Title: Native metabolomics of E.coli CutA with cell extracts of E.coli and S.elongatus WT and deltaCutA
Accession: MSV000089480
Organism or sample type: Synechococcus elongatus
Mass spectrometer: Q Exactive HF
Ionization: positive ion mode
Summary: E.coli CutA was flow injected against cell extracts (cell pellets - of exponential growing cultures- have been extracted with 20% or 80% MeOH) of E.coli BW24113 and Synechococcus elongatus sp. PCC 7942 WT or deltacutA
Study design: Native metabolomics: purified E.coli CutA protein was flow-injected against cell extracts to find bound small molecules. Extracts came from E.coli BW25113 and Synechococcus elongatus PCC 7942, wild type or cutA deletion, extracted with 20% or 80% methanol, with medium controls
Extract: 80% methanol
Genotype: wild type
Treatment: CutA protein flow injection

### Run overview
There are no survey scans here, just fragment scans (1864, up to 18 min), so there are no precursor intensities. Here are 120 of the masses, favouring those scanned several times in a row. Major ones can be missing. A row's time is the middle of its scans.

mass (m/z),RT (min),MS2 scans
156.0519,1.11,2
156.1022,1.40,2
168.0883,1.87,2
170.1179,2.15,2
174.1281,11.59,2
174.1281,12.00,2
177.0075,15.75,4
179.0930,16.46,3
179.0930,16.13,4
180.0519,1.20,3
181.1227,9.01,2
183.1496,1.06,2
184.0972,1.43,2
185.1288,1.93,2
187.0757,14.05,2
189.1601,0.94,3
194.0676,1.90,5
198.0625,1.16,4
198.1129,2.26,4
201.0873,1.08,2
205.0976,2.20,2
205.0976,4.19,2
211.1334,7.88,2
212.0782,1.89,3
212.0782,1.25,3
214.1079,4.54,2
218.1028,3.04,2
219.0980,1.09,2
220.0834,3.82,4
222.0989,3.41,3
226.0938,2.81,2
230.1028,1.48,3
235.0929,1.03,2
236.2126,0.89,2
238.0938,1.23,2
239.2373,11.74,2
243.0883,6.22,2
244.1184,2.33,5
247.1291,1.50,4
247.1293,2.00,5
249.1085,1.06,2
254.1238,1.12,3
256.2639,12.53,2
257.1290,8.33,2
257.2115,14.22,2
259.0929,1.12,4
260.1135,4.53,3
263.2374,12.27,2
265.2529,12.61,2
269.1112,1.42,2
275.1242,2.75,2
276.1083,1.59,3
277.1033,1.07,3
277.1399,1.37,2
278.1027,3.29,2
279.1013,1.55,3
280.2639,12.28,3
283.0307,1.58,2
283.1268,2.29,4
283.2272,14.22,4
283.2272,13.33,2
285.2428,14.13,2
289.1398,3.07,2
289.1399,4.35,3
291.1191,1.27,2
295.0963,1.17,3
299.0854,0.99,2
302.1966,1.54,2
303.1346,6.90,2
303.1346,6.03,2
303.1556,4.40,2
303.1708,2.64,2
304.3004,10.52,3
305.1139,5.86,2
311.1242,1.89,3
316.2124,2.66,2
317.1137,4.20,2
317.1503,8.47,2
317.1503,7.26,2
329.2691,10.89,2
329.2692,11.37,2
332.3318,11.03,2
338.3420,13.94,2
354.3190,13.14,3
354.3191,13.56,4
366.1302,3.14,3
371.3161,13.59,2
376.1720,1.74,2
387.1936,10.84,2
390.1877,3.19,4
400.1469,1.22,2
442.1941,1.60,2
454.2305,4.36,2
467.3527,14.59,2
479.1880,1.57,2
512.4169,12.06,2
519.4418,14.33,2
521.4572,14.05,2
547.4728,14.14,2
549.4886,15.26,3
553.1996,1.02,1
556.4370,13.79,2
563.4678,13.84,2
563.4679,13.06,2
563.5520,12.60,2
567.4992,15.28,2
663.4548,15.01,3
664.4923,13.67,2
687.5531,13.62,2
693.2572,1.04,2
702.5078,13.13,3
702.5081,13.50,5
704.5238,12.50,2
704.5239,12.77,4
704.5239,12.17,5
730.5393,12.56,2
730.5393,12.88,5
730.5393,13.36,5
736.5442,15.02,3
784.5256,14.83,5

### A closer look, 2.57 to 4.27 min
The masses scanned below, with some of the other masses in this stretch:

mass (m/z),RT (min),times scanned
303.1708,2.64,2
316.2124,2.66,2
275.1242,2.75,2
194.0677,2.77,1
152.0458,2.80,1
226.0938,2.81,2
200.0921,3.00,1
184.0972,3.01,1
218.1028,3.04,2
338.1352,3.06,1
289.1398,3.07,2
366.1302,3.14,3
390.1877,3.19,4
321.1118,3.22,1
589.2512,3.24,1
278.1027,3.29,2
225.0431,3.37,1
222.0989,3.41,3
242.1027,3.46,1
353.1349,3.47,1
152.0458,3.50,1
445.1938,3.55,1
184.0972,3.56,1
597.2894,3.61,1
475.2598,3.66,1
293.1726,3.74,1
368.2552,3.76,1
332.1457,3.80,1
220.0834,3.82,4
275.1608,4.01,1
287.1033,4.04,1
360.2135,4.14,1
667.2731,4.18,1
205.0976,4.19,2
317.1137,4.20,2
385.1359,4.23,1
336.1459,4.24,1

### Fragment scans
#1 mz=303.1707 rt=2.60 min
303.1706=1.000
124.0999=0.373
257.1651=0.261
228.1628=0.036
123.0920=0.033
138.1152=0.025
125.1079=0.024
Ion formula C17H23N2O3+; adduct and structure open. (p = 0.98).
Peaks: 123.0920 C7H11N2+ (loss of C10H12O3); 125.1079 C7H13N2+ (loss of C10H10O3); 257.1651 C16H21N2O+ (loss of CH2O2); 303.1706 precursor

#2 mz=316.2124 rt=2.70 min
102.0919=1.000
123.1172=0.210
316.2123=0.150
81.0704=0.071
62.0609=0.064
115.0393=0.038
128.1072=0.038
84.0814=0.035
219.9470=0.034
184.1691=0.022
Ion C16H30NO5+, likely [M+H]+ of C16H29NO5; structure open. (p = 0.90). Likely class: Fatty Acyls.
Peaks: 62.0609 C2H8NO+; 81.0704 C6H9+; 102.0919 C5H12NO+; 123.1172 C9H15+ (loss of C7H15NO5); 316.2123 precursor
Ranked candidates for C16H29NO5 [M+H]+: COC(=O)CCC(=O)OCCN1C(C)(C)CC(O)CC1(C)C (11%); CC1(C)CC(OC(=O)CCCC(=O)O)CC(C)(C)N1CCO (in silico) (3%); COC(=O)CCC(=O)OC1CC(C)(C)N(CCO)C(C)(C)C1 (in silico) (3%); other (83%)

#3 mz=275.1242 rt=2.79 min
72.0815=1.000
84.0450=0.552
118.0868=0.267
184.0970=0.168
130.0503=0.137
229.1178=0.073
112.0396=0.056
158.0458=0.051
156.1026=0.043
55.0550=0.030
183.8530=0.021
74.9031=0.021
Ion C11H19N2O6+, likely [M+H]+ of C11H18N2O6; structure open. (p = 0.99). Likely class: Carboxylic acids and derivatives.
Peaks: 72.0815 C4H10N+; 84.0450 C4H6NO+ (loss of C7H13NO5); 112.0396 C5H6NO2+ (loss of C6H13NO4); 118.0868 C5H12NO2+ (loss of C6H7NO4); 130.0503 C5H8NO3+ (loss of C6H11NO3); 156.1026 C8H14NO2+ (loss of C3H5NO4); 158.0458 C6H8NO4+ (loss of C5H11NO2); 184.0970 C9H14NO3+ (loss of C2H5NO3)
Ranked candidates for C11H18N2O6 [M+H]+: CC(C)C(NC(=O)CCC(NC=O)C(=O)O)C(=O)O (in silico) (19%); other (81%)

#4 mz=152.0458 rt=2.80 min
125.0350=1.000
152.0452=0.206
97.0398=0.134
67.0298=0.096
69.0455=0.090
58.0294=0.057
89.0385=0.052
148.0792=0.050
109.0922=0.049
Ion formula C6H6N3O2+; adduct and structure open. (p = 1.00).
Peaks: 58.0294 C2H4NO+ (loss of C4H2N2O); 67.0298 C3H3N2+ (loss of C3H3NO2); 69.0455 C3H5N2+ (loss of C3HNO2); 97.0398 C4H5N2O+ (loss of C2HNO); 125.0350 C5H5N2O2+ (loss of HCN); 152.0452 precursor

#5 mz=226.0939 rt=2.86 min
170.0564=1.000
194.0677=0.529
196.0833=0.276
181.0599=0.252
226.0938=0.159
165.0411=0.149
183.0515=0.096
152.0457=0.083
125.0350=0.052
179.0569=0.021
Ion formula C8H12N5O3+; adduct and structure open. (p = 0.99). Likely class: Imidazopyrimidines.
Peaks: 125.0350 C5H5N2O2+ (loss of C3H7N3O); 152.0457 C6H6N3O2+ (loss of C2H6N2O); 165.0411 C6H5N4O2+ (loss of C2H7NO); 170.0564 C6H8N3O3+ (loss of C2H4N2); 181.0599 C6H7N5O2+•; 183.0515 C6H7N4O3+ (loss of C2H5N); 194.0677 C7H8N5O2+ (loss of CH4O); 196.0833 C7H10N5O2+ (loss of CH2O); 226.0938 precursor

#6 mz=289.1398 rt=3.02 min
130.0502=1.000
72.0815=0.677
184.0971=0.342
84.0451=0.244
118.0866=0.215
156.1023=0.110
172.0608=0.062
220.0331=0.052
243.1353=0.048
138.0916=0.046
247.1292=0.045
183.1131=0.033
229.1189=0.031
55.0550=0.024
Ion C12H21N2O6+, likely [M+H]+ of C12H20N2O6; structure open. (p = 1.00). Likely class: Carboxylic acids and derivatives.
Peaks: 72.0815 C4H10N+; 84.0451 C4H6NO+; 118.0866 C5H12NO2+ (loss of C7H9NO4); 130.0502 C5H8NO3+ (loss of C7H13NO3); 138.0916 C8H12NO+ (loss of C4H9NO5); 156.1023 C8H14NO2+ (loss of C4H7NO4); 172.0608 C7H10NO4+ (loss of C5H11NO2); 184.0971 C9H14NO3+ (loss of C3H7NO3); 243.1353 C11H19N2O4+ (loss of CH2O2); 247.1292 C10H19N2O5+ (loss of C2H2O)
Ranked candidates for C12H20N2O6 [M+H]+: CC(=O)NC(CCC(=O)NC(C(=O)O)C(C)C)C(=O)O (in silico) (22%); other (78%)

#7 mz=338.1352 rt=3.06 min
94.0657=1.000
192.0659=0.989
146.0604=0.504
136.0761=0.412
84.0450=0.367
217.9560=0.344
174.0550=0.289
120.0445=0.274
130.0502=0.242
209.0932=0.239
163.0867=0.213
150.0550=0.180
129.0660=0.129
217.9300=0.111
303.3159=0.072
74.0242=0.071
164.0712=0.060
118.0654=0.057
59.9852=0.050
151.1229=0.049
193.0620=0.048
Ion C15H20N3O6+, likely [M+H]+ of C15H19N3O6; structure open. (p = 0.99). Likely class: Carboxylic acids and derivatives.
Peaks: 74.0242 C2H4NO2+; 84.0450 C4H6NO+; 94.0657 C6H8N+; 118.0654 C8H8N+; 120.0445 C7H6NO+; 129.0660 C5H9N2O2+; 130.0502 C5H8NO3+; 136.0761 C8H10NO+; 146.0604 C9H8NO+ (loss of C6H12N2O5); 150.0550 C8H8NO2+ (loss of C7H12N2O4); 151.1229 C9H15N2+ (loss of C6H5NO6); 163.0867 C9H11N2O+ (loss of C6H9NO5); 164.0712 C9H10NO2+ (loss of C6H10N2O4); 174.0550 C10H8NO2+ (loss of C5H12N2O4); 192.0659 C10H10NO3+ (loss of C5H10N2O3); 193.0620 C9H9N2O3+ (loss of C6H11NO3); 209.0932 C10H13N2O3+ (loss of C5H7NO3)
Ranked candidates for C15H19N3O6 [M+H]+: Nc1ccccc1C(=O)CC(NC(=O)CCC(N)C(=O)O)C(=O)O (in silico) (20%); other (80%)

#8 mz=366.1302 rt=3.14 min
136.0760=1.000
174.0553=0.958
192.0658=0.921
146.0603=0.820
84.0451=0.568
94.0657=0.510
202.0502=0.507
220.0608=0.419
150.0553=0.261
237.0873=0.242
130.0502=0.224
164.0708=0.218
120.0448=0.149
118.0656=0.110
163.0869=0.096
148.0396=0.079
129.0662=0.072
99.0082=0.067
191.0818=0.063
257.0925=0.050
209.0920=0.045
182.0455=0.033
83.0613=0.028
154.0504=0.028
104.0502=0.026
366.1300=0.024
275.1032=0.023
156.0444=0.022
Ion C16H20N3O7+, likely [M+H]+ of C16H19N3O7; structure open. (p = 1.00). Likely class: Carboxylic acids and derivatives.
Peaks: 84.0451 C4H6NO+; 94.0657 C6H8N+; 99.0082 C4H3O3+; 118.0656 C8H8N+; 120.0448 C7H6NO+; 129.0662 C5H9N2O2+; 130.0502 C5H8NO3+; 136.0760 C8H10NO+; 146.0603 C9H8NO+; 148.0396 C8H6NO2+; 150.0553 C8H8NO2+; 163.0869 C9H11N2O+; 164.0708 C9H10NO2+; 174.0553 C10H8NO2+ (loss of C6H12N2O5); 191.0818 C10H11N2O2+ (loss of C6H9NO5); 192.0658 C10H10NO3+ (loss of C6H10N2O4); 202.0502 C11H8NO3+ (loss of C5H12N2O4); 209.0920 C10H13N2O3+ (loss of C6H7NO4); 220.0608 C11H10NO4+ (loss of C5H10N2O3); 237.0873 C11H13N2O4+ (loss of C5H7NO3); 257.0925 C14H13N2O3+ (loss of C2H7NO4); 366.1300 precursor
Ranked candidates for C16H19N3O7 [M+H]+: NC(CCC(=O)NC(CC(=O)c1ccccc1NC=O)C(=O)O)C(=O)O (in silico) (15%); other (85%)

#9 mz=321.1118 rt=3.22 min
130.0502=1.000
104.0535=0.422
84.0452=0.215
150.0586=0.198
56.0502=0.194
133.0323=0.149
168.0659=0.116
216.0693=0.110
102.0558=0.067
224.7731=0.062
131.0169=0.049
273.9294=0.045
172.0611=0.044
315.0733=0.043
Ion C12H21N2O6S+, likely [M+H]+ of C12H20N2O6S; structure open. (p = 0.98). Likely class: Carboxylic acids and derivatives.
Peaks: 56.0502 C3H6N+; 84.0452 C4H6NO+; 102.0558 C4H8NO2+; 104.0535 C4H10NS+; 130.0502 C5H8NO3+ (loss of C7H13NO3S); 131.0169 C5H7O2S+ (loss of C7H14N2O4); 133.0323 C5H9O2S+ (loss of C7H12N2O4); 150.0586 C5H12NO2S+ (loss of C7H9NO4); 168.0659 C8H10NO3+ (loss of C4H11NO3S); 172.0611 C7H10NO4+ (loss of C5H11NO2S); 216.0693 C9H14NO3S+ (loss of C3H7NO3)
Ranked candidates for C12H20N2O6S [M+H]+: CSCCC(NC(=O)CCC(NC(C)=O)C(=O)O)C(=O)O (in silico) (22%); other (78%)

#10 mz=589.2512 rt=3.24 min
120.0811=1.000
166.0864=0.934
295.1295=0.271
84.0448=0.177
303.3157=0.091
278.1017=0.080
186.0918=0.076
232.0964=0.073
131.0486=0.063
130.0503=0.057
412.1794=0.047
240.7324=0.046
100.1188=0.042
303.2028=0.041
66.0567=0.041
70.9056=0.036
Ion formula C28H37N4O10+; adduct and structure open. (p = 1.00). Likely class: Carboxylic acids and derivatives.
Peaks: 84.0448 C4H6NO+; 120.0811 C8H10N+; 130.0503 C5H8NO3+; 166.0864 C9H12NO2+; 186.0918 C12H12NO+; 295.1295 C14H19N2O5+

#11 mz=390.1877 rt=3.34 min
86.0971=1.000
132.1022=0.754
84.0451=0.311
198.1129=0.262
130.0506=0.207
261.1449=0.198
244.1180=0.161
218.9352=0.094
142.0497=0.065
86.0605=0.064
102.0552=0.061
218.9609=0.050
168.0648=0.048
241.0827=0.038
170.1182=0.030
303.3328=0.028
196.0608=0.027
Ion C16H28N3O8+, likely [M+H]+ of C16H27N3O8; structure open. (p = 1.00). Likely class: Carboxylic acids and derivatives.
Peaks: 84.0451 C4H6NO+; 86.0605 C4H8NO+; 86.0971 C5H12N+; 102.0552 C4H8NO2+; 130.0506 C5H8NO3+; 132.1022 C6H14NO2+; 142.0497 C6H8NO3+; 198.1129 C10H16NO3+ (loss of C6H12N2O5); 244.1180 C11H18NO5+ (loss of C5H10N2O3); 261.1449 C11H21N2O5+ (loss of C5H7NO3)
Ranked candidates for C16H27N3O8 [M+H]+: CC(C)CC(NC(=O)CCC(NC(=O)CCC(N)C(=O)O)C(=O)O)C(=O)O (in silico) (19%); other (81%)

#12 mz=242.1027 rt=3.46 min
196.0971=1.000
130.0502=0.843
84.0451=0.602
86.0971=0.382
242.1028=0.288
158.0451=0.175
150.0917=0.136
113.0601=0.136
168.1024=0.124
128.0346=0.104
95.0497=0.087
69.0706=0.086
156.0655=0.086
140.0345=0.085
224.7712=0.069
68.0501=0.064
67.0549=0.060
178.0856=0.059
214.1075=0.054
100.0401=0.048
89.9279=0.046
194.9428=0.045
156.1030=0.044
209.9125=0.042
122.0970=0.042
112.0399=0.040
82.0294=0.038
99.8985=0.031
Ion formula C11H16NO5+; adduct and structure open. (p = 1.00). Likely class: Carboxylic acids and derivatives.
Peaks: 67.0549 C5H7+ (loss of C6H9NO5); 68.0501 C4H6N+ (loss of C7H10O5); 69.0706 C5H9+ (loss of C6H7NO5); 84.0451 C4H6NO+ (loss of C7H10O4); 86.0971 C5H12N+ (loss of C6H4O5); 95.0497 C6H7O+ (loss of C5H9NO4); 100.0401 C4H6NO2+ (loss of C7H10O3); 112.0399 C5H6NO2+ (loss of C6H10O3); 113.0601 C6H9O2+ (loss of C5H7NO3); 122.0970 C8H12N+ (loss of C3H4O5); 128.0346 C5H6NO3+ (loss of C6H10O2); 130.0502 C5H8NO3+ (loss of C6H8O2); 140.0345 C6H6NO3+ (loss of C5H10O2); 150.0917 C9H12NO+ (loss of C2H4O4); 156.0655 C7H10NO3+ (loss of C4H6O2); 156.1030 C8H14NO2+ (loss of C3H2O3); 158.0451 C6H8NO4+ (loss of C5H8O); 168.1024 C9H14NO2+ (loss of C2H2O3); 196.0971 C10H14NO3+ (loss of CH2O2); 214.1075 C10H16NO4+ (loss of CO); 242.1028 precursor

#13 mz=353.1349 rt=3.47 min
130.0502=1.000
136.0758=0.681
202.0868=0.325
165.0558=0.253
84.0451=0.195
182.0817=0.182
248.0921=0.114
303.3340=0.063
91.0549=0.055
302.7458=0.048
Ion C16H21N2O7+, likely [M+H]+ of C16H20N2O7; structure open. (p = 1.00). Likely class: Carboxylic acids and derivatives.
Peaks: 84.0451 C4H6NO+; 91.0549 C7H7+; 130.0502 C5H8NO3+; 136.0758 C8H10NO+; 165.0558 C9H9O3+ (loss of C7H12N2O4); 182.0817 C9H12NO3+ (loss of C7H9NO4); 202.0868 C12H12NO2+ (loss of C4H9NO5); 248.0921 C13H14NO4+ (loss of C3H7NO3)
Ranked candidates for C16H20N2O7 [M+H]+: CC(=O)NC(CCC(=O)NC(Cc1ccc(O)cc1)C(=O)O)C(=O)O (in silico) (21%); other (79%)

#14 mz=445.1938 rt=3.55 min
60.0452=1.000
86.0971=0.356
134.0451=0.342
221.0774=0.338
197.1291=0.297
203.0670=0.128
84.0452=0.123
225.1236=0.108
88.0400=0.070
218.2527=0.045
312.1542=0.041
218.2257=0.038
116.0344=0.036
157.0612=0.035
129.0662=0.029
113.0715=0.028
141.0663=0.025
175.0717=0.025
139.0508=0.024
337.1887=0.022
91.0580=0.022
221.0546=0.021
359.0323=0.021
Ion C18H29N4O9+, likely [M+H]+ of C18H28N4O9; structure open. (p = 0.99). Likely class: Polypeptides.
Peaks: 60.0452 C2H6NO+; 84.0452 C4H6NO+; 86.0971 C5H12N+; 88.0400 C3H6NO2+; 134.0451 C4H8NO4+; 197.1291 C10H17N2O2+; 203.0670 C7H11N2O5+; 221.0774 C7H13N2O6+; 225.1236 C11H17N2O3+
Ranked candidates for C18H28N4O9 [M+H]+: CC(C)CC(NC(=O)C1CCC(=O)N1)C(=O)NC(CO)C(=O)NC(CC(=O)O)C(=O)O (in silico) (17%); CCC(C)C(NC(=O)C1CCC(=O)N1)C(=O)NC(CO)C(=O)NC(CC(=O)O)C(=O)O (in silico) (3%); other (80%)

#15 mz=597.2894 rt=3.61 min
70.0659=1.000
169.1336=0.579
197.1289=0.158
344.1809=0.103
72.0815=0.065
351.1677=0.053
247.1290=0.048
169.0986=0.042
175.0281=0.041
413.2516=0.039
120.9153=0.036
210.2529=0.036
Ion C26H41N6O10+, likely [M+H]+ of C26H40N6O10; structure open. (p = 0.95). Likely class: Polypeptides.
Peaks: 70.0659 C4H8N+; 72.0815 C4H10N+; 169.0986 C8H13N2O2+; 169.1336 C9H17N2O+; 197.1289 C10H17N2O2+; 247.1290 C10H19N2O5+; 351.1677 C16H23N4O5+

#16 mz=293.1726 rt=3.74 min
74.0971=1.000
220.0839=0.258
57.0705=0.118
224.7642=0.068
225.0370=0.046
Small ions: 74.0971 C4H12N+, 57.0705 C4H9+. No formula scored well. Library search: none.

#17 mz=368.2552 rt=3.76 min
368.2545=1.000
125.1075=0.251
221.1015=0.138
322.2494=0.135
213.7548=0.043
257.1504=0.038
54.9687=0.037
Ion formula probably C19H34N3O4+. (p = 0.65).
Peaks: 125.1075 C7H13N2+; 257.1504 C12H21N2O4+ (loss of C7H13N); 322.2494 C18H32N3O2+ (loss of CH2O2); 368.2545 precursor

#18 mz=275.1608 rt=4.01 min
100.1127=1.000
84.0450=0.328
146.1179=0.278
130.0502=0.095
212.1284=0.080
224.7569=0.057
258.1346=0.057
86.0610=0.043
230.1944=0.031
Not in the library, but it fragments like gamma-Glutamylleucine (CC(C)CC(NC(=O)CCC(N)C(=O)O)C(=O)O) offset by +14.0157 = +CH2. Likely C12H22N2O5, observed as [M+H]+. Suggests one more CH2 (methylated form or homolog).
Peaks: 84.0450 C4H6NO+ (loss of C8H17NO4); 86.0610 C4H8NO+ (loss of C8H15NO4); 100.1127 C6H14N+ (loss of C6H9NO5); 130.0502 C5H8NO3+ (loss of C7H15NO2); 146.1179 C7H16NO2+ (loss of C5H7NO3); 212.1284 C11H18NO3+ (loss of CH5NO2); 258.1346 C12H20NO5+ (loss of NH3)

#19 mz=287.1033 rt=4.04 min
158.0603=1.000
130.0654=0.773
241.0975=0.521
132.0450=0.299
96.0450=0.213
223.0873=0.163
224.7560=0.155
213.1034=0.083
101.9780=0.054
Ion C15H15N2O4+, likely [M+H]+ of C15H14N2O4; structure open. (p = 0.86).
Peaks: 96.0450 C5H6NO+ (loss of C10H9NO3); 130.0654 C9H8N+ (loss of C6H7NO4); 132.0450 C8H6NO+ (loss of C7H9NO3); 158.0603 C10H8NO+ (loss of C5H7NO3); 213.1034 C13H13N2O+ (loss of C2H2O3); 223.0873 C14H11N2O+ (loss of CH2O2 + H2O); 241.0975 C14H13N2O2+ (loss of CH2O2)

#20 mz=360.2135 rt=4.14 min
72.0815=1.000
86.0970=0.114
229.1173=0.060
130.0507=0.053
Ion C16H30N3O6+, likely [M+H]+ of C16H29N3O6; structure open. (p = 0.98). Likely class: Carboxylic acids and derivatives.
Peaks: 72.0815 C4H10N+; 86.0970 C5H12N+; 130.0507 C5H8NO3+

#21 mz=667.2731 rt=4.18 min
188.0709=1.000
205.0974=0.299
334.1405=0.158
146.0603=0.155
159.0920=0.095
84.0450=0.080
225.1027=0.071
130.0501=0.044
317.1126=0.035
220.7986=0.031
Ion formula C32H39N6O10+; adduct and structure open. (p = 1.00). Likely class: Carboxylic acids and derivatives.
Peaks: 84.0450 C4H6NO+; 130.0501 C5H8NO3+; 146.0603 C9H8NO+; 159.0920 C10H11N2+; 188.0709 C11H10NO2+; 205.0974 C11H13N2O2+; 225.1027 C14H13N2O+; 334.1405 C16H20N3O5+

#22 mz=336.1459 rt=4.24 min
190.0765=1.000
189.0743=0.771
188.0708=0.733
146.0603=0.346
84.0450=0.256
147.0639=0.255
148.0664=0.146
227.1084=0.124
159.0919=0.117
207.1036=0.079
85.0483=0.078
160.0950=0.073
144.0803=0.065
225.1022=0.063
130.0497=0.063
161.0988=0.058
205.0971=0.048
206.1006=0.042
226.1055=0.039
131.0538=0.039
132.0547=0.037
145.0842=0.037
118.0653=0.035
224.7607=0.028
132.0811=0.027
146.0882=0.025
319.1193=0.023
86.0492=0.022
Small ions: 159.0919 C10H11N2+, 146.0603 C9H8NO+, 84.0450 C4H6NO+. Often a marker: 84.0450 (glutamate or glutamine fragment); isomers are possible. No formula scored well. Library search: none.

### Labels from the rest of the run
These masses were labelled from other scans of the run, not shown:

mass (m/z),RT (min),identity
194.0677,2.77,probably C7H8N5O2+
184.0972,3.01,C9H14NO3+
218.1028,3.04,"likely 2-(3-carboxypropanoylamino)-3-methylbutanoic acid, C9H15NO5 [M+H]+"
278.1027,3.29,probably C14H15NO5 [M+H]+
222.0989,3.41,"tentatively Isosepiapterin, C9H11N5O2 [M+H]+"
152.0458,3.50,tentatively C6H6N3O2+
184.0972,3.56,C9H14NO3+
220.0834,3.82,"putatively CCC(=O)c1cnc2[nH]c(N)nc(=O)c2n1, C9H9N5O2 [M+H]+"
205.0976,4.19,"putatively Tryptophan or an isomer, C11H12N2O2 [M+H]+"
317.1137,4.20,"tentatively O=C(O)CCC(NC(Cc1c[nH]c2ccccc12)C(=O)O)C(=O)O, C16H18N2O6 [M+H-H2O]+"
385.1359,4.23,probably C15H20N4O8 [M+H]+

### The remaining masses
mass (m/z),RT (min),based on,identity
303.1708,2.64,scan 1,C17H23N2O3+
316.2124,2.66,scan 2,probably C16H29NO5 [M+H]+
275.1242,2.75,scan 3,probably C11H18N2O6 [M+H]+
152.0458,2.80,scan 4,C6H6N3O2+
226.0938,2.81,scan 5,C8H12N5O3+
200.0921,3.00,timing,probably [M+H-H2O]+ of the molecule that gives 218.1028 (C9H15NO5)
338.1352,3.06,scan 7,probably C15H19N3O6 [M+H]+
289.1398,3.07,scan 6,probably C12H20N2O6 [M+H]+
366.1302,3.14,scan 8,probably C16H19N3O7 [M+H]+
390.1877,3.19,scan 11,probably C16H27N3O8 [M+H]+
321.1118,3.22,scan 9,probably C12H20N2O6S [M+H]+
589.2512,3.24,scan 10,C28H37N4O10+
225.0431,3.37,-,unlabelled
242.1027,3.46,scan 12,C11H16NO5+
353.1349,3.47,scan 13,probably C16H20N2O7 [M+H]+
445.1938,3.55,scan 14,probably C18H28N4O9 [M+H]+
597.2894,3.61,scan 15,probably C26H40N6O10 [M+H]+
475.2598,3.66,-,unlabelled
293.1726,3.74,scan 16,unlabelled
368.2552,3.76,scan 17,tentatively C19H34N3O4+
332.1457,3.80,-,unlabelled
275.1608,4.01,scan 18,probably C12H22N2O5 [M+H]+
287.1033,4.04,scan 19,probably C15H14N2O4 [M+H]+
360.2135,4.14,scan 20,probably C16H29N3O6 [M+H]+
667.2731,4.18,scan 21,C32H39N6O10+
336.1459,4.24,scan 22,unlabelled

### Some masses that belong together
- At 3.04 min, 2 masses probably come from one molecule, likely 2-(3-carboxypropanoylamino)-3-methylbutanoic acid (C9H15NO5): 218.1028 [M+H]+ and 200.0921 [M+H-H2O]+.